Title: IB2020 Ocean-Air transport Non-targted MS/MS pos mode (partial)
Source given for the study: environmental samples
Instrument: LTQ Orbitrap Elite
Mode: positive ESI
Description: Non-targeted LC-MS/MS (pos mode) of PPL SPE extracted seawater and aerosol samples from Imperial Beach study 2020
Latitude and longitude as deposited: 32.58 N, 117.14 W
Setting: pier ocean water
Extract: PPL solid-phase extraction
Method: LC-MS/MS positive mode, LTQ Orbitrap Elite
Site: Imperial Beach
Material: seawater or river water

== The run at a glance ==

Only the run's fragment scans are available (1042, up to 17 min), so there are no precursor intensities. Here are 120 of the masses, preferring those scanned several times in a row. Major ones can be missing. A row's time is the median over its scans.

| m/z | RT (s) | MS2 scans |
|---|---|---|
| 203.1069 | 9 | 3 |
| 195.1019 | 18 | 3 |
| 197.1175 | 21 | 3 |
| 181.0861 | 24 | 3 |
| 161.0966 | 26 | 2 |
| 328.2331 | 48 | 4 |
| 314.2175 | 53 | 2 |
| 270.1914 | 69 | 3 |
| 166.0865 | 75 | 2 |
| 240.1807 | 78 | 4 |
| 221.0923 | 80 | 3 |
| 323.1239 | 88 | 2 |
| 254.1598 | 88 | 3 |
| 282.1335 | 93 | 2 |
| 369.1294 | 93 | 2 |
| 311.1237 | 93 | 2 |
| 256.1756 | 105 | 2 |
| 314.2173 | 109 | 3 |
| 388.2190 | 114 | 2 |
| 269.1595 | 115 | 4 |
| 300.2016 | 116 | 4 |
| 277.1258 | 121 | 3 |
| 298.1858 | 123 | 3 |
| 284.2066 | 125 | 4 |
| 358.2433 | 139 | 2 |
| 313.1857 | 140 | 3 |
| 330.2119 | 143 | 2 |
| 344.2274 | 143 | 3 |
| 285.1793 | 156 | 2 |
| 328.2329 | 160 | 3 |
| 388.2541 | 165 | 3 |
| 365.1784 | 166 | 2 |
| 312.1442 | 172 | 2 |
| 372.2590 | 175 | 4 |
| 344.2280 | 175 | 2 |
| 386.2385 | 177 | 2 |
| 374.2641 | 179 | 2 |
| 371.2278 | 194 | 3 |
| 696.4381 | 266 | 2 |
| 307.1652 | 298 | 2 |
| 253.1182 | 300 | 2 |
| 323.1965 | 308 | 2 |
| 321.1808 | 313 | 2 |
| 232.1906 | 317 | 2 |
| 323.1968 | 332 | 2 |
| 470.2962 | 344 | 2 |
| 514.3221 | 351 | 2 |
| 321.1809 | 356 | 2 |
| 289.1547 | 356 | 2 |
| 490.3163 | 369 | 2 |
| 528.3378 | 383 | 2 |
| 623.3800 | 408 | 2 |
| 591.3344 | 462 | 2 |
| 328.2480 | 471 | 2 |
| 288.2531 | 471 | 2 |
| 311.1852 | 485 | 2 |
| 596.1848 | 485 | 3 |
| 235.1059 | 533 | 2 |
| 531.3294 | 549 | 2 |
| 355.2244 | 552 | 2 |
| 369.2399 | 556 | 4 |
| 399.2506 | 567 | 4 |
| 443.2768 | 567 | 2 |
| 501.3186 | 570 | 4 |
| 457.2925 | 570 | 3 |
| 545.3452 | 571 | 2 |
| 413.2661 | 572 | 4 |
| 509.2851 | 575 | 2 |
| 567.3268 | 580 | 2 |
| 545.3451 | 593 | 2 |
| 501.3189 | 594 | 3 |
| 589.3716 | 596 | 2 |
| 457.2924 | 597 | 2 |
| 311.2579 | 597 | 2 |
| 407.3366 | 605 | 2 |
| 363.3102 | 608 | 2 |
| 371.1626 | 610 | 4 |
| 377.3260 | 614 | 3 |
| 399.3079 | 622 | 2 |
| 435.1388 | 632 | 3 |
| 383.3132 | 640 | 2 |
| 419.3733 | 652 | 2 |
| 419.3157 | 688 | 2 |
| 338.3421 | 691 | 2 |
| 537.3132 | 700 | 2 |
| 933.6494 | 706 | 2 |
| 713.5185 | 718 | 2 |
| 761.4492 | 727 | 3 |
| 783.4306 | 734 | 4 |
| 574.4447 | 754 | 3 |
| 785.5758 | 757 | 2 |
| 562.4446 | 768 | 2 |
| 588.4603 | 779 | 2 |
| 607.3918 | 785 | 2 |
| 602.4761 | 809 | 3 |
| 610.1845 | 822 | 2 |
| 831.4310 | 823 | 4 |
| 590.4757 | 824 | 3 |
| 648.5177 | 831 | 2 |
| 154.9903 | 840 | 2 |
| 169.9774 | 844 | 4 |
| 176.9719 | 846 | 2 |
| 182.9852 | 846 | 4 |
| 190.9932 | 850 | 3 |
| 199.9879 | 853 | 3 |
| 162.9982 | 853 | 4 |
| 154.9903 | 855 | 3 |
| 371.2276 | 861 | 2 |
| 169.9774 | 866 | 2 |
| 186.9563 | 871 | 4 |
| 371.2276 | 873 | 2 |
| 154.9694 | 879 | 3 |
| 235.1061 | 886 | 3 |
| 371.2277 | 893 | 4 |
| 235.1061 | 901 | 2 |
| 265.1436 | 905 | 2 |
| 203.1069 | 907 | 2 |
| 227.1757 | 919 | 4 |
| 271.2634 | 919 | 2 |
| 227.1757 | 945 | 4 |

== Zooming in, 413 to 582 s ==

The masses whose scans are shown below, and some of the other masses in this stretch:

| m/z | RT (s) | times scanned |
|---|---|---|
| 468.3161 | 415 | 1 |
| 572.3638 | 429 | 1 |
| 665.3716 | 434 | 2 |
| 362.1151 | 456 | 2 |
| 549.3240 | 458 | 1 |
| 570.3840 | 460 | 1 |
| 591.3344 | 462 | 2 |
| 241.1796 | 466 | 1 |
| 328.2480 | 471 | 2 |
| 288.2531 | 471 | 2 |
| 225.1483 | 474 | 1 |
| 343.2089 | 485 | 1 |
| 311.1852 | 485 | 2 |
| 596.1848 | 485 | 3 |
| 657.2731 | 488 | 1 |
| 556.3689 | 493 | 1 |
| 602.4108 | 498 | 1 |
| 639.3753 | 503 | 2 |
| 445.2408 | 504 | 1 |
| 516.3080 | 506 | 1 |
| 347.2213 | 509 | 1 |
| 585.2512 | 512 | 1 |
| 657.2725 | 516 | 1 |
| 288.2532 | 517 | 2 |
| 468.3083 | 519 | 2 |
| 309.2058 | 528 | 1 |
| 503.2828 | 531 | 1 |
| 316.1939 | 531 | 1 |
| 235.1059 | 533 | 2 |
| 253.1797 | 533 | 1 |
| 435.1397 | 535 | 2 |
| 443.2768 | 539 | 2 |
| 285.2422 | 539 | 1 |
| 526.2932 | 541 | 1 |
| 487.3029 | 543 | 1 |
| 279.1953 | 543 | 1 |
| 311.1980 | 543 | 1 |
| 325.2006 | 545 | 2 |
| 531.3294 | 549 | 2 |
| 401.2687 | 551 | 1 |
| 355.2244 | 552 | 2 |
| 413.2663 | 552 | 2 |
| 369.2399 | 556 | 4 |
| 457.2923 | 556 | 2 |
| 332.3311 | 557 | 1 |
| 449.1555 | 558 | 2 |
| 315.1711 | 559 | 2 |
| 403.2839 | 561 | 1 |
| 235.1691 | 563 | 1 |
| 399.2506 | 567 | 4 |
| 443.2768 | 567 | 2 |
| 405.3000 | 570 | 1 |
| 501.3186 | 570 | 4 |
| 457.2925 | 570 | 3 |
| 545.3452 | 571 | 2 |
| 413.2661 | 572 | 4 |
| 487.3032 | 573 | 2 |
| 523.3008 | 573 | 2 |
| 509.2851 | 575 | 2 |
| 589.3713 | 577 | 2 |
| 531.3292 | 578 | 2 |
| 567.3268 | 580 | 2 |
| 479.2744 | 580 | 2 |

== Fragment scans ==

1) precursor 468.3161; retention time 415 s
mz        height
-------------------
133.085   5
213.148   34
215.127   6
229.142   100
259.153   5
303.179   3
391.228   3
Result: Ion formula probably C22H46NO9+. This ion alone may not settle the call. (p = 0.56).
Peak formulas, by exact mass:
  229.142 C12H21O4+
  215.127 C11H19O4+
  213.148 C12H21O3+
  133.085 C6H13O3+

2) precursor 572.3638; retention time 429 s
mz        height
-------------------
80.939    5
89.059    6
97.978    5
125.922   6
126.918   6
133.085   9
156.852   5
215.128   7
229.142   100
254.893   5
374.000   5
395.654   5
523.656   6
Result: Ion formula probably C26H54NO12+. This ion alone may not settle the call. (p = 0.76).
Peak formulas, by exact mass:
  229.142 C12H21O4+
  215.128 C11H19O4+
  133.085 C6H13O3+
  89.059 C4H9O2+

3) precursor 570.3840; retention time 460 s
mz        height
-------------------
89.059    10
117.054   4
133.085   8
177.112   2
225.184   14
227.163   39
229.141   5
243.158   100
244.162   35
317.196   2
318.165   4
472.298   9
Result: Ion formula probably C27H56NO11+. This ion alone may not settle the call. (p = 0.53).
Peak formulas, by exact mass:
  243.158 C13H23O4+
  227.163 C13H23O3+
  225.184 C14H25O2+
  133.085 C6H13O3+
  117.054 C5H9O3+
  89.059 C4H9O2+

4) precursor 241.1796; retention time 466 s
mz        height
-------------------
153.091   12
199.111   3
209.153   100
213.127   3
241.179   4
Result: C14H25O3+; most likely C14H24O3 as [M+H]+. No structure assigned. (p = 0.74).
Peak formulas, by exact mass:
  241.179 C14H25O3+ precursor
  209.153 C13H21O2+ (loss of CH4O)
  153.091 C9H13O2+ (loss of C5H12O)

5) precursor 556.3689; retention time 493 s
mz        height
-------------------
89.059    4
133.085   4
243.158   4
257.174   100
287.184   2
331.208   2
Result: Formula candidates: C26H54NO11+ 0.51. Top candidate: [M+NH4]+ of C26H50O11. If C26H54NO11+: fragments: 257.174 C14H25O4+, 133.085 C6H13O3+.

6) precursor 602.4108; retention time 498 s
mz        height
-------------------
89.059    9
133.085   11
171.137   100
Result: Tentatively CCCCCCCC(=O)OCCOCCOCCOCCOCCOCCOCCOCCOCCOCCO (C28H56O12, [M+NH4]+). (p = 0.59).
Peak formulas, by exact mass:
  171.137 C10H19O2+
  133.085 C6H13O3+
  89.059 C4H9O2+
Possible structures for C28H56O12 [M+NH4]+ (probability):
  CCCCCCCC(=O)OCCOCCOCCOCCOCCOCCOCCOCCOCCOCCO (59%)
  CCCCC(CC)C(=O)OCCOCCOCCOCCOCCOCCOCCOCCOCCOCCO (19%)
  something else (22%)

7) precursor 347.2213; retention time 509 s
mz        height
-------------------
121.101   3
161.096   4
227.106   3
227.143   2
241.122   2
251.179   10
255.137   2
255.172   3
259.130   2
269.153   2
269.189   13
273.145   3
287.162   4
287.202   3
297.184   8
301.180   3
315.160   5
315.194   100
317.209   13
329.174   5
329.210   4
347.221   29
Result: C21H31O4+; most likely C21H30O4 as [M+H]+. No structure assigned. (p = 0.93).
Peak formulas, by exact mass:
  347.221 C21H31O4+ precursor
  329.210 C21H29O3+ (loss of H2O)
  317.209 C20H29O3+ (loss of CH2O)
  315.194 C20H27O3+ (loss of CH4O)
  297.184 C20H25O2+
  287.162 C18H23O3+ (loss of C3H8O)
  269.189 C19H25O+ (loss of C2H6O3)
  251.179 C19H23+

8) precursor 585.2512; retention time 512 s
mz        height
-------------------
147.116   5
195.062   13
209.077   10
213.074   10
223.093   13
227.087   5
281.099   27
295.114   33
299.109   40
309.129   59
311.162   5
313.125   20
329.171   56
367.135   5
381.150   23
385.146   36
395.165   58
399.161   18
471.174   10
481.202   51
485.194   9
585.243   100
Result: Low-mass fragments fit 147.116 C11H15+.

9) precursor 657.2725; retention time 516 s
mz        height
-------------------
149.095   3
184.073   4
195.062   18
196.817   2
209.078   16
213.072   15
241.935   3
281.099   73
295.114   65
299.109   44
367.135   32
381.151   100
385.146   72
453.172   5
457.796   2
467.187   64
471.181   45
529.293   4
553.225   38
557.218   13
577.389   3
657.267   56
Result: C29H46NaO15+; most likely C29H46O15 as [M+Na]+. No structure assigned. (p = 0.98). Likely class: Carboxylic acids and derivatives.
Peak formulas, by exact mass:
  657.267 C29H46NaO15+ precursor
  557.218 C24H38NaO13+
  471.181 C20H32NaO11+
  467.187 C21H32NaO10+
  385.146 C16H26NaO9+
  381.151 C17H26NaO8+
  367.135 C16H24NaO8+
  299.109 C12H20NaO7+
  295.114 C13H20NaO6+
  281.099 C12H18NaO6+
  213.072 C8H14NaO5+
  209.078 C9H14NaO4+
  195.062 C8H12NaO4+
Possible structures for C29H46O15 [M+Na]+ (probability):
  COC(=O)CC(C)OC(=O)CC(C)OC(=O)CC(C)OC(=O)CC(C)OC(=O)CC(C)OC(=O)CC(C)OC(=O)CC(C)O (in silico) (18%)
  something else (82%)

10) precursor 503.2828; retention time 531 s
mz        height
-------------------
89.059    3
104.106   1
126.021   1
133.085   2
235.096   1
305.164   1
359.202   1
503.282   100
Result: C23H44NaO10+; most likely C23H44O10 as [M+Na]+. No structure assigned. This ion alone may not settle the call. (p = 0.84).
Peak formulas, by exact mass:
  503.282 C23H44NaO10+ precursor
  359.202 C16H32NaO7+
  235.096 C13H15O4+
  133.085 C6H13O3+
  89.059 C4H9O2+

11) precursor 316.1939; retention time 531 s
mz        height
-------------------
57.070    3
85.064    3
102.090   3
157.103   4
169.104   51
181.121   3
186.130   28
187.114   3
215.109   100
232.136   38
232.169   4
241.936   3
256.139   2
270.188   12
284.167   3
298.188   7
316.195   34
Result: C16H30NO3S+; most likely C16H29NO3S as [M+H]+. No structure assigned. (p = 0.92).
Peak formulas, by exact mass:
  316.195 C16H30NO3S+ precursor
  270.188 C15H28NOS+ (loss of CH2O2)
  232.136 C11H22NO2S+ (loss of C5H8O)
  215.109 C11H19O2S+
  186.130 C10H20NS+
  169.104 C10H17S+

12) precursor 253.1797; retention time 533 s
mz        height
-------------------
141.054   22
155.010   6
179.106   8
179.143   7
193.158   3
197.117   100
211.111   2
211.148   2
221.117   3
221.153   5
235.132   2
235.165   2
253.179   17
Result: C15H25O3+; most likely C15H24O3 as [M+H]+. No structure assigned. (p = 0.90).
Peak formulas, by exact mass:
  253.179 C15H25O3+ precursor
  221.153 C14H21O2+ (loss of CH4O)
  197.117 C11H17O3+ (loss of C4H8)
  179.143 C12H19O+ (loss of C3H6O2)
  179.106 C11H15O2+ (loss of C4H10O)
  141.054 C7H9O3+

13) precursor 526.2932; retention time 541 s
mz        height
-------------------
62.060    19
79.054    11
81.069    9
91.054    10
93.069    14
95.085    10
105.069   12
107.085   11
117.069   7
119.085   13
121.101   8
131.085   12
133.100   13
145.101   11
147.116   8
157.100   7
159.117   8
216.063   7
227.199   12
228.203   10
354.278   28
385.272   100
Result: [M+H]+ of LPE 22:6, C27H44NO7P (rule-based lipid annotation). Double-bond position and branching are not determined.
Peak formulas, by exact mass:
  385.272 C25H37O3+
  354.278 C24H36NO+
  227.199 C14H27O2+
  216.063 C5H15NO6P+
  159.117 C12H15+
  157.100 C12H13+
  147.116 C11H15+
  145.101 C11H13+
  133.100 C10H13+
  131.085 C10H11+
  121.101 C9H13+
  119.085 C9H11+
  117.069 C9H9+
  107.085 C8H11+
  105.069 C8H9+
  95.085 C7H11+
  93.069 C7H9+
  91.054 C7H7+
  81.069 C6H9+
  79.054 C6H7+
  62.060 C2H8NO+

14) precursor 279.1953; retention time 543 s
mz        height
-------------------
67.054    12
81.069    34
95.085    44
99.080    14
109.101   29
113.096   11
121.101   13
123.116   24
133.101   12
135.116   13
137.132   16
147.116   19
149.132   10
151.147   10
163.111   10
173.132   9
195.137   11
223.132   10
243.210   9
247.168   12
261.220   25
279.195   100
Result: Ion formula C17H27O3+; adduct and structure open. (p = 0.98).
Peak formulas, by exact mass:
  279.195 C17H27O3+ precursor
  247.168 C16H23O2+ (loss of CH4O)
  223.132 C13H19O3+ (loss of C4H8)
  195.137 C12H19O2+ (loss of C5H8O)
  173.132 C13H17+
  163.111 C11H15O+
  151.147 C11H19+
  149.132 C11H17+
  147.116 C11H15+
  137.132 C10H17+
  135.116 C10H15+
  133.101 C10H13+
  123.116 C9H15+
  121.101 C9H13+
  113.096 C7H13O+
  109.101 C8H13+
  99.080 C6H11O+
  95.085 C7H11+
  81.069 C6H9+
  67.054 C5H7+

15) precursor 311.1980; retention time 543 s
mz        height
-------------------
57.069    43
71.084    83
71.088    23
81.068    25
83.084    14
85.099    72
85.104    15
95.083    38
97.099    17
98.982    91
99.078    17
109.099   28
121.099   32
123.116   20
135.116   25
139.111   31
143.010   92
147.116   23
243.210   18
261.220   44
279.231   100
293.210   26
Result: Ion formula C14H32O5P+; adduct and structure open. This scan alone may not settle the call. Some main peaks are unassigned, so the spectrum may be mixed.

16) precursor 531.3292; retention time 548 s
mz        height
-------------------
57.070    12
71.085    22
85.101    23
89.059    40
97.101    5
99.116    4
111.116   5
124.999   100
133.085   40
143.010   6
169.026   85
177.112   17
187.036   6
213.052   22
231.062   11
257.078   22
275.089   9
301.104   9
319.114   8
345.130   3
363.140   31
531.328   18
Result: C24H52O10P+; most likely C24H51O10P as [M+H]+. No structure assigned. (p = 0.97). Likely class: Organic phosphoric acids and derivatives.
Peak formulas, by exact mass:
  531.328 C24H52O10P+ precursor
  363.140 C12H28O10P+
  319.114 C10H24O9P+
  301.104 C10H22O8P+
  275.089 C8H20O8P+
  257.078 C8H18O7P+
  231.062 C6H16O7P+
  213.052 C6H14O6P+
  187.036 C4H12O6P+
  177.112 C8H17O4+
  169.026 C4H10O5P+
  143.010 C2H8O5P+
  133.085 C6H13O3+
  124.999 C2H6O4P+
  111.116 C8H15+
  97.101 C7H13+
  89.059 C4H9O2+
  85.101 C6H13+
  71.085 C5H11+
  57.070 C4H9+
Possible structures for C24H51O10P [M+H]+ (probability):
  CCCCCCCCCCCCOCCOCCOCCOCCOCCOCCOP(=O)(O)O (in silico) (21%)
  something else (79%)

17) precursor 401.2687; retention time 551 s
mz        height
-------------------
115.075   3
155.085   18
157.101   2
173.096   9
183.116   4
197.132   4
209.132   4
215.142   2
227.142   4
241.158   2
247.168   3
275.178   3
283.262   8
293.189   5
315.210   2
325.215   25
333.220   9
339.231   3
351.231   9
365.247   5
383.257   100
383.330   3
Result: Ion formula C25H37O4+; adduct and structure open. (p = 0.99).
Peak formulas, by exact mass:
  383.257 C25H35O3+ (loss of H2O)
  365.247 C25H33O2+ (loss of 2 H2O)
  351.231 C24H31O2+
  333.220 C24H29O+
  325.215 C22H29O2+ (loss of C3H8O2)
  197.132 C15H17+
  173.096 C12H13O+
  155.085 C12H11+

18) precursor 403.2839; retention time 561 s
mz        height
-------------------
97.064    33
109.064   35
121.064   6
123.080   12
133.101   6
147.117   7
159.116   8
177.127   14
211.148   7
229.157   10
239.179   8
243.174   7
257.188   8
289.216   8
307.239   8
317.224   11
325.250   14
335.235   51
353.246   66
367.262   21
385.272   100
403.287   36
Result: Ion formula C25H39O4+; adduct and structure open. (p = 1.00). Likely class: Steroids and steroid derivatives.
Peak formulas, by exact mass:
  403.287 C25H39O4+ precursor
  385.272 C25H37O3+ (loss of H2O)
  367.262 C25H35O2+ (loss of 2 H2O)
  353.246 C24H33O2+
  335.235 C24H31O+
  325.250 C23H33O+ (loss of C2H6O3)
  317.224 C24H29+
  257.188 C18H25O+
  243.174 C17H23O+
  239.179 C18H23+
  229.157 C16H21O+
  211.148 C16H19+
  177.127 C12H17O+
  159.116 C12H15+
  147.117 C11H15+
  133.101 C10H13+
  123.080 C8H11O+
  121.064 C8H9O+
  109.064 C7H9O+
  97.064 C6H9O+

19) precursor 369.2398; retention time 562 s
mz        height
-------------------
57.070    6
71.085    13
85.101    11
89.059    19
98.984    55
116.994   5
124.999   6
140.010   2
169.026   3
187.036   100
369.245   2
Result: C17H38O6P+; most likely C17H37O6P as [M+H]+. No structure assigned. (p = 0.93). Likely class: Organic phosphoric acids and derivatives.
Peak formulas, by exact mass:
  187.036 C4H12O6P+
  124.999 C2H6O4P+
  98.984 H4O4P+
  89.059 C4H9O2+
  85.101 C6H13+
  71.085 C5H11+
  57.070 C4H9+
Possible structures for C17H37O6P [M+H]+ (probability):
  2-(2-tridecoxyethoxy)ethyl dihydrogen phosphate, CCCCCCCCCCCCCOCCOCCOP(=O)(O)O (23%)
  2-[2-(11-methyldodecoxy)ethoxy]ethyl dihydrogen phosphate, CC(C)CCCCCCCCCCOCCOCCOP(=O)(O)O (13%)
  something else (64%)

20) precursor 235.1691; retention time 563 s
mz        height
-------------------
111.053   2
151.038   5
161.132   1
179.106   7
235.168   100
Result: Ion formula C15H23O2+; adduct and structure open. (p = 0.95).
Peak formulas, by exact mass:
  235.168 C15H23O2+ precursor
  179.106 C11H15O2+ (loss of C4H8)
  161.132 C12H17+ (loss of C3H6O2)

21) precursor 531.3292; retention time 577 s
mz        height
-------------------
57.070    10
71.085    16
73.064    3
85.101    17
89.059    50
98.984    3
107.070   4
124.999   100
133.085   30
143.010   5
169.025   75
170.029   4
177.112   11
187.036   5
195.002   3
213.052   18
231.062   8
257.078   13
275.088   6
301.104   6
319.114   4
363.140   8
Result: C24H52O10P+; most likely C24H51O10P as [M+H]+. No structure assigned. (p = 0.97). Likely class: Organic phosphoric acids and derivatives.
Peak formulas, by exact mass:
  363.140 C12H28O10P+
  319.114 C10H24O9P+
  301.104 C10H22O8P+
  275.088 C8H20O8P+
  257.078 C8H18O7P+
  231.062 C6H16O7P+
  213.052 C6H14O6P+
  187.036 C4H12O6P+
  177.112 C8H17O4+
  169.025 C4H10O5P+
  143.010 C2H8O5P+
  133.085 C6H13O3+
  124.999 C2H6O4P+
  89.059 C4H9O2+
  85.101 C6H13+
  71.085 C5H11+
  57.070 C4H9+
Possible structures for C24H51O10P [M+H]+ (probability):
  CCCCCCCCCCCCOCCOCCOCCOCCOCCOCCOP(=O)(O)O (in silico) (21%)
  something else (79%)

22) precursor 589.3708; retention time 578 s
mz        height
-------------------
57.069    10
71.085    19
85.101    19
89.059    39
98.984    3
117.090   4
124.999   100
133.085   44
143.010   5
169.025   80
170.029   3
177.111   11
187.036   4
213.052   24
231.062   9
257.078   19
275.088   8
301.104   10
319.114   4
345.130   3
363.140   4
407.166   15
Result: C27H58O11P+; most likely C27H57O11P as [M+H]+. No structure assigned. (p = 0.80). Likely class: Organic phosphoric acids and derivatives.
Peak formulas, by exact mass:
  407.166 C14H32O11P+
  301.104 C10H22O8P+
  275.088 C8H20O8P+
  257.078 C8H18O7P+
  231.062 C6H16O7P+
  213.052 C6H14O6P+
  187.036 C4H12O6P+
  177.111 C8H17O4+
  169.025 C4H10O5P+
  143.010 C2H8O5P+
  133.085 C6H13O3+
  124.999 C2H6O4P+
  89.059 C4H9O2+
  85.101 C6H13+
  71.085 C5H11+
  57.069 C4H9+
Possible structures for C27H57O11P [M+H]+ (probability):
  CCCCCCCCCCCCCOCCOCCOCCOCCOCCOCCOCCOP(=O)(O)O (in silico) (6%)
  CC(C)CCCCCCCCCCOCCOCCOCCOCCOCCOCCOCCOP(=O)(O)O (in silico) (4%)
  something else (90%)

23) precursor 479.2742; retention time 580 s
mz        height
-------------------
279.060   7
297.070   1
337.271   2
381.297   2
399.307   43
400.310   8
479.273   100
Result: C21H45NaO8P+; most likely C21H45O8P as [M+Na]+. No structure assigned. (p = 0.94). Likely class: Organic phosphoric acids and derivatives.
Peak formulas, by exact mass:
  479.273 C21H45NaO8P+ precursor
  399.307 C21H44NaO5+ (loss of HPO3)
  381.297 C21H42NaO4+ (loss of H3PO4)
  279.060 C8H17NaO7P+
Possible structures for C21H45O8P [M+Na]+ (probability):
  CCCCCCCCCCCCCOCCOCCOCCOCCOP(=O)(O)O (45%)
  CC(C)CCCCCCCCCCOCCOCCOCCOCCOP(=O)(O)O (in silico) (6%)
  something else (49%)

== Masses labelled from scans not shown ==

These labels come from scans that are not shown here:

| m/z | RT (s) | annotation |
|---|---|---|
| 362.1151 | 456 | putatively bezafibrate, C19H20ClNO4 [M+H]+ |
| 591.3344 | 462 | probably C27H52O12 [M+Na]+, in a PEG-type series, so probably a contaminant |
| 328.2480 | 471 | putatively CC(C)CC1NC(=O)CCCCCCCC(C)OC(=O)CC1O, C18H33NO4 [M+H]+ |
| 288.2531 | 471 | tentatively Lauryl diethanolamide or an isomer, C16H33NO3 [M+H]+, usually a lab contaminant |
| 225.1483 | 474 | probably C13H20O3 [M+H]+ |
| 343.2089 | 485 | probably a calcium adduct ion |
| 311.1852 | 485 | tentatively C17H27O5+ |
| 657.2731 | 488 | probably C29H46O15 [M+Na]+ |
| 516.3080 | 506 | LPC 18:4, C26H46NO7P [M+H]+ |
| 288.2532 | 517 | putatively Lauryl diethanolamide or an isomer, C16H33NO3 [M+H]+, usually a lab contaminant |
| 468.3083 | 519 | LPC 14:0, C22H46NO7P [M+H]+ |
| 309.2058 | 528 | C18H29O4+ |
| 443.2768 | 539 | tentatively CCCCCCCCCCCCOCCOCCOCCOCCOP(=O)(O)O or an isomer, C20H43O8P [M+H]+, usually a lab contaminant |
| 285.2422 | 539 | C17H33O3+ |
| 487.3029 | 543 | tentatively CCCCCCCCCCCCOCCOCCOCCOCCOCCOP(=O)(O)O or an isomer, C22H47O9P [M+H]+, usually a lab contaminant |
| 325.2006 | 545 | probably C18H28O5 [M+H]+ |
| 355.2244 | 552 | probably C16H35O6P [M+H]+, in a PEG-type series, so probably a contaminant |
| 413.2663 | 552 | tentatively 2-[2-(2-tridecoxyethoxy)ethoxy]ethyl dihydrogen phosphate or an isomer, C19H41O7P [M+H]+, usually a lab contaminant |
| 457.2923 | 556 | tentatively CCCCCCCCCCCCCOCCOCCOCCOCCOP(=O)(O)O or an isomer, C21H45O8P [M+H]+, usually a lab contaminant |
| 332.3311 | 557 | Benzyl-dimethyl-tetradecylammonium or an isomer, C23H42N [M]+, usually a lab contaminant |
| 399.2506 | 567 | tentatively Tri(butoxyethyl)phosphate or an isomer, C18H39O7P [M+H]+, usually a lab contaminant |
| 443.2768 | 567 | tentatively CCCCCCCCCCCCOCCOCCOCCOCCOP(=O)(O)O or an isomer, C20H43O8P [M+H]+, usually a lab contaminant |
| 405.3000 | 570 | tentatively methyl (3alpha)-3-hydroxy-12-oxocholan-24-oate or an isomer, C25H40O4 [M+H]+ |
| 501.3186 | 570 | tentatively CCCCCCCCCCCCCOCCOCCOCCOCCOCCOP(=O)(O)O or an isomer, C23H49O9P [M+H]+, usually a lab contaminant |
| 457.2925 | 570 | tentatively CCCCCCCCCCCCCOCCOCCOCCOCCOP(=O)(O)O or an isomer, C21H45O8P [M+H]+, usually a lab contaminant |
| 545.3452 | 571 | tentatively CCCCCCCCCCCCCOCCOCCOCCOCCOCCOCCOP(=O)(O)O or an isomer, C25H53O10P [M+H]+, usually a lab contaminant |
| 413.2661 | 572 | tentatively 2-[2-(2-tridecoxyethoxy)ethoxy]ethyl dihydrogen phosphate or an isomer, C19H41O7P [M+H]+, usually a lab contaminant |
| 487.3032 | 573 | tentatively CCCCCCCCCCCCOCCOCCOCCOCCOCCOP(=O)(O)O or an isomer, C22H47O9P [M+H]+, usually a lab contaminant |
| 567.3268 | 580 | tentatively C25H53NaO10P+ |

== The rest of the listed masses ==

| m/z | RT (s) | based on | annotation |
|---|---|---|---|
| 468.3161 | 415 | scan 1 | tentatively C22H46NO9+ |
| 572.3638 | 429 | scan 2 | tentatively C26H54NO12+ |
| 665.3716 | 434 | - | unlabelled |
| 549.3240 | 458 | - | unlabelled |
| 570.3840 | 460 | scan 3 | tentatively C27H56NO11+ |
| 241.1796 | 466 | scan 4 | probably C14H24O3 [M+H]+ |
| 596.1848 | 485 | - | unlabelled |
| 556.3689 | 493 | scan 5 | unlabelled |
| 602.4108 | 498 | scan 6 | tentatively CCCCCCCC(=O)OCCOCCOCCOCCOCCOCCOCCOCCOCCOCCO, C28H56O12 [M+NH4]+, usually a lab contaminant |
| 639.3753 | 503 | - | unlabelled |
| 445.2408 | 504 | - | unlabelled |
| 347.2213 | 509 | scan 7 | probably C21H30O4 [M+H]+ |
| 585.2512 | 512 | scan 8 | unlabelled |
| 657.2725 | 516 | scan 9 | probably C29H46O15 [M+Na]+ |
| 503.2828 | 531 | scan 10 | probably C23H44O10 [M+Na]+ |
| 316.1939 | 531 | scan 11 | probably C16H29NO3S [M+H]+ |
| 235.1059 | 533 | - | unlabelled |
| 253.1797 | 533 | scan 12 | probably C15H24O3 [M+H]+ |
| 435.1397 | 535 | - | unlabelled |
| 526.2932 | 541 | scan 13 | LPE 22:6, C27H44NO7P [M+H]+ |
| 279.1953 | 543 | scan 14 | C17H27O3+ |
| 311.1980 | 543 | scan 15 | probably C14H32O5P+ (the spectrum may be mixed), in a PEG-type series, so probably a contaminant |
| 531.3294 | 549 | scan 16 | probably C24H51O10P [M+H]+, in a PEG-type series, so probably a contaminant |
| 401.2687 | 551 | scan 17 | C25H37O4+ |
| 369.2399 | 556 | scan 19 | probably C17H37O6P [M+H]+, in a PEG-type series, so probably a contaminant |
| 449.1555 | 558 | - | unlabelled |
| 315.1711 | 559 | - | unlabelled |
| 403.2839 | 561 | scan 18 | C25H39O4+ |
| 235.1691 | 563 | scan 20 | C15H23O2+ |
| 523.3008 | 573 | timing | probably [M+Na]+ of the molecule that gives 501.3186 (tentatively CCCCCCCCCCCCCOCCOCCOCCOCCOCCOP(=O)(O)O or an isomer), usually a lab contaminant |
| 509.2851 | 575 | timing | probably [M+Na]+ of the molecule that gives 487.3032 (tentatively CCCCCCCCCCCCOCCOCCOCCOCCOCCOP(=O)(O)O or an isomer), usually a lab contaminant |
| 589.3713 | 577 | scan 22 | probably C27H57O11P [M+H]+, in a PEG-type series, so probably a contaminant |
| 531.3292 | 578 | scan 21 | probably C24H51O10P [M+H]+, in a PEG-type series, so probably a contaminant |
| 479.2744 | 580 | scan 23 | probably C21H45O8P [M+Na]+ |

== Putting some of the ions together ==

- At 570 s, 2 masses probably come from one molecule, tentatively CCCCCCCCCCCCCOCCOCCOCCOCCOCCOP(=O)(O)O or an isomer (C23H49O9P), usually a lab contaminant: 501.3186 [M+H]+ and 523.3008 [M+Na]+.
- At 573 s, 2 masses probably come from one molecule, tentatively CCCCCCCCCCCCOCCOCCOCCOCCOCCOP(=O)(O)O or an isomer (C22H47O9P), usually a lab contaminant: 487.3032 [M+H]+ and 509.2851 [M+Na]+.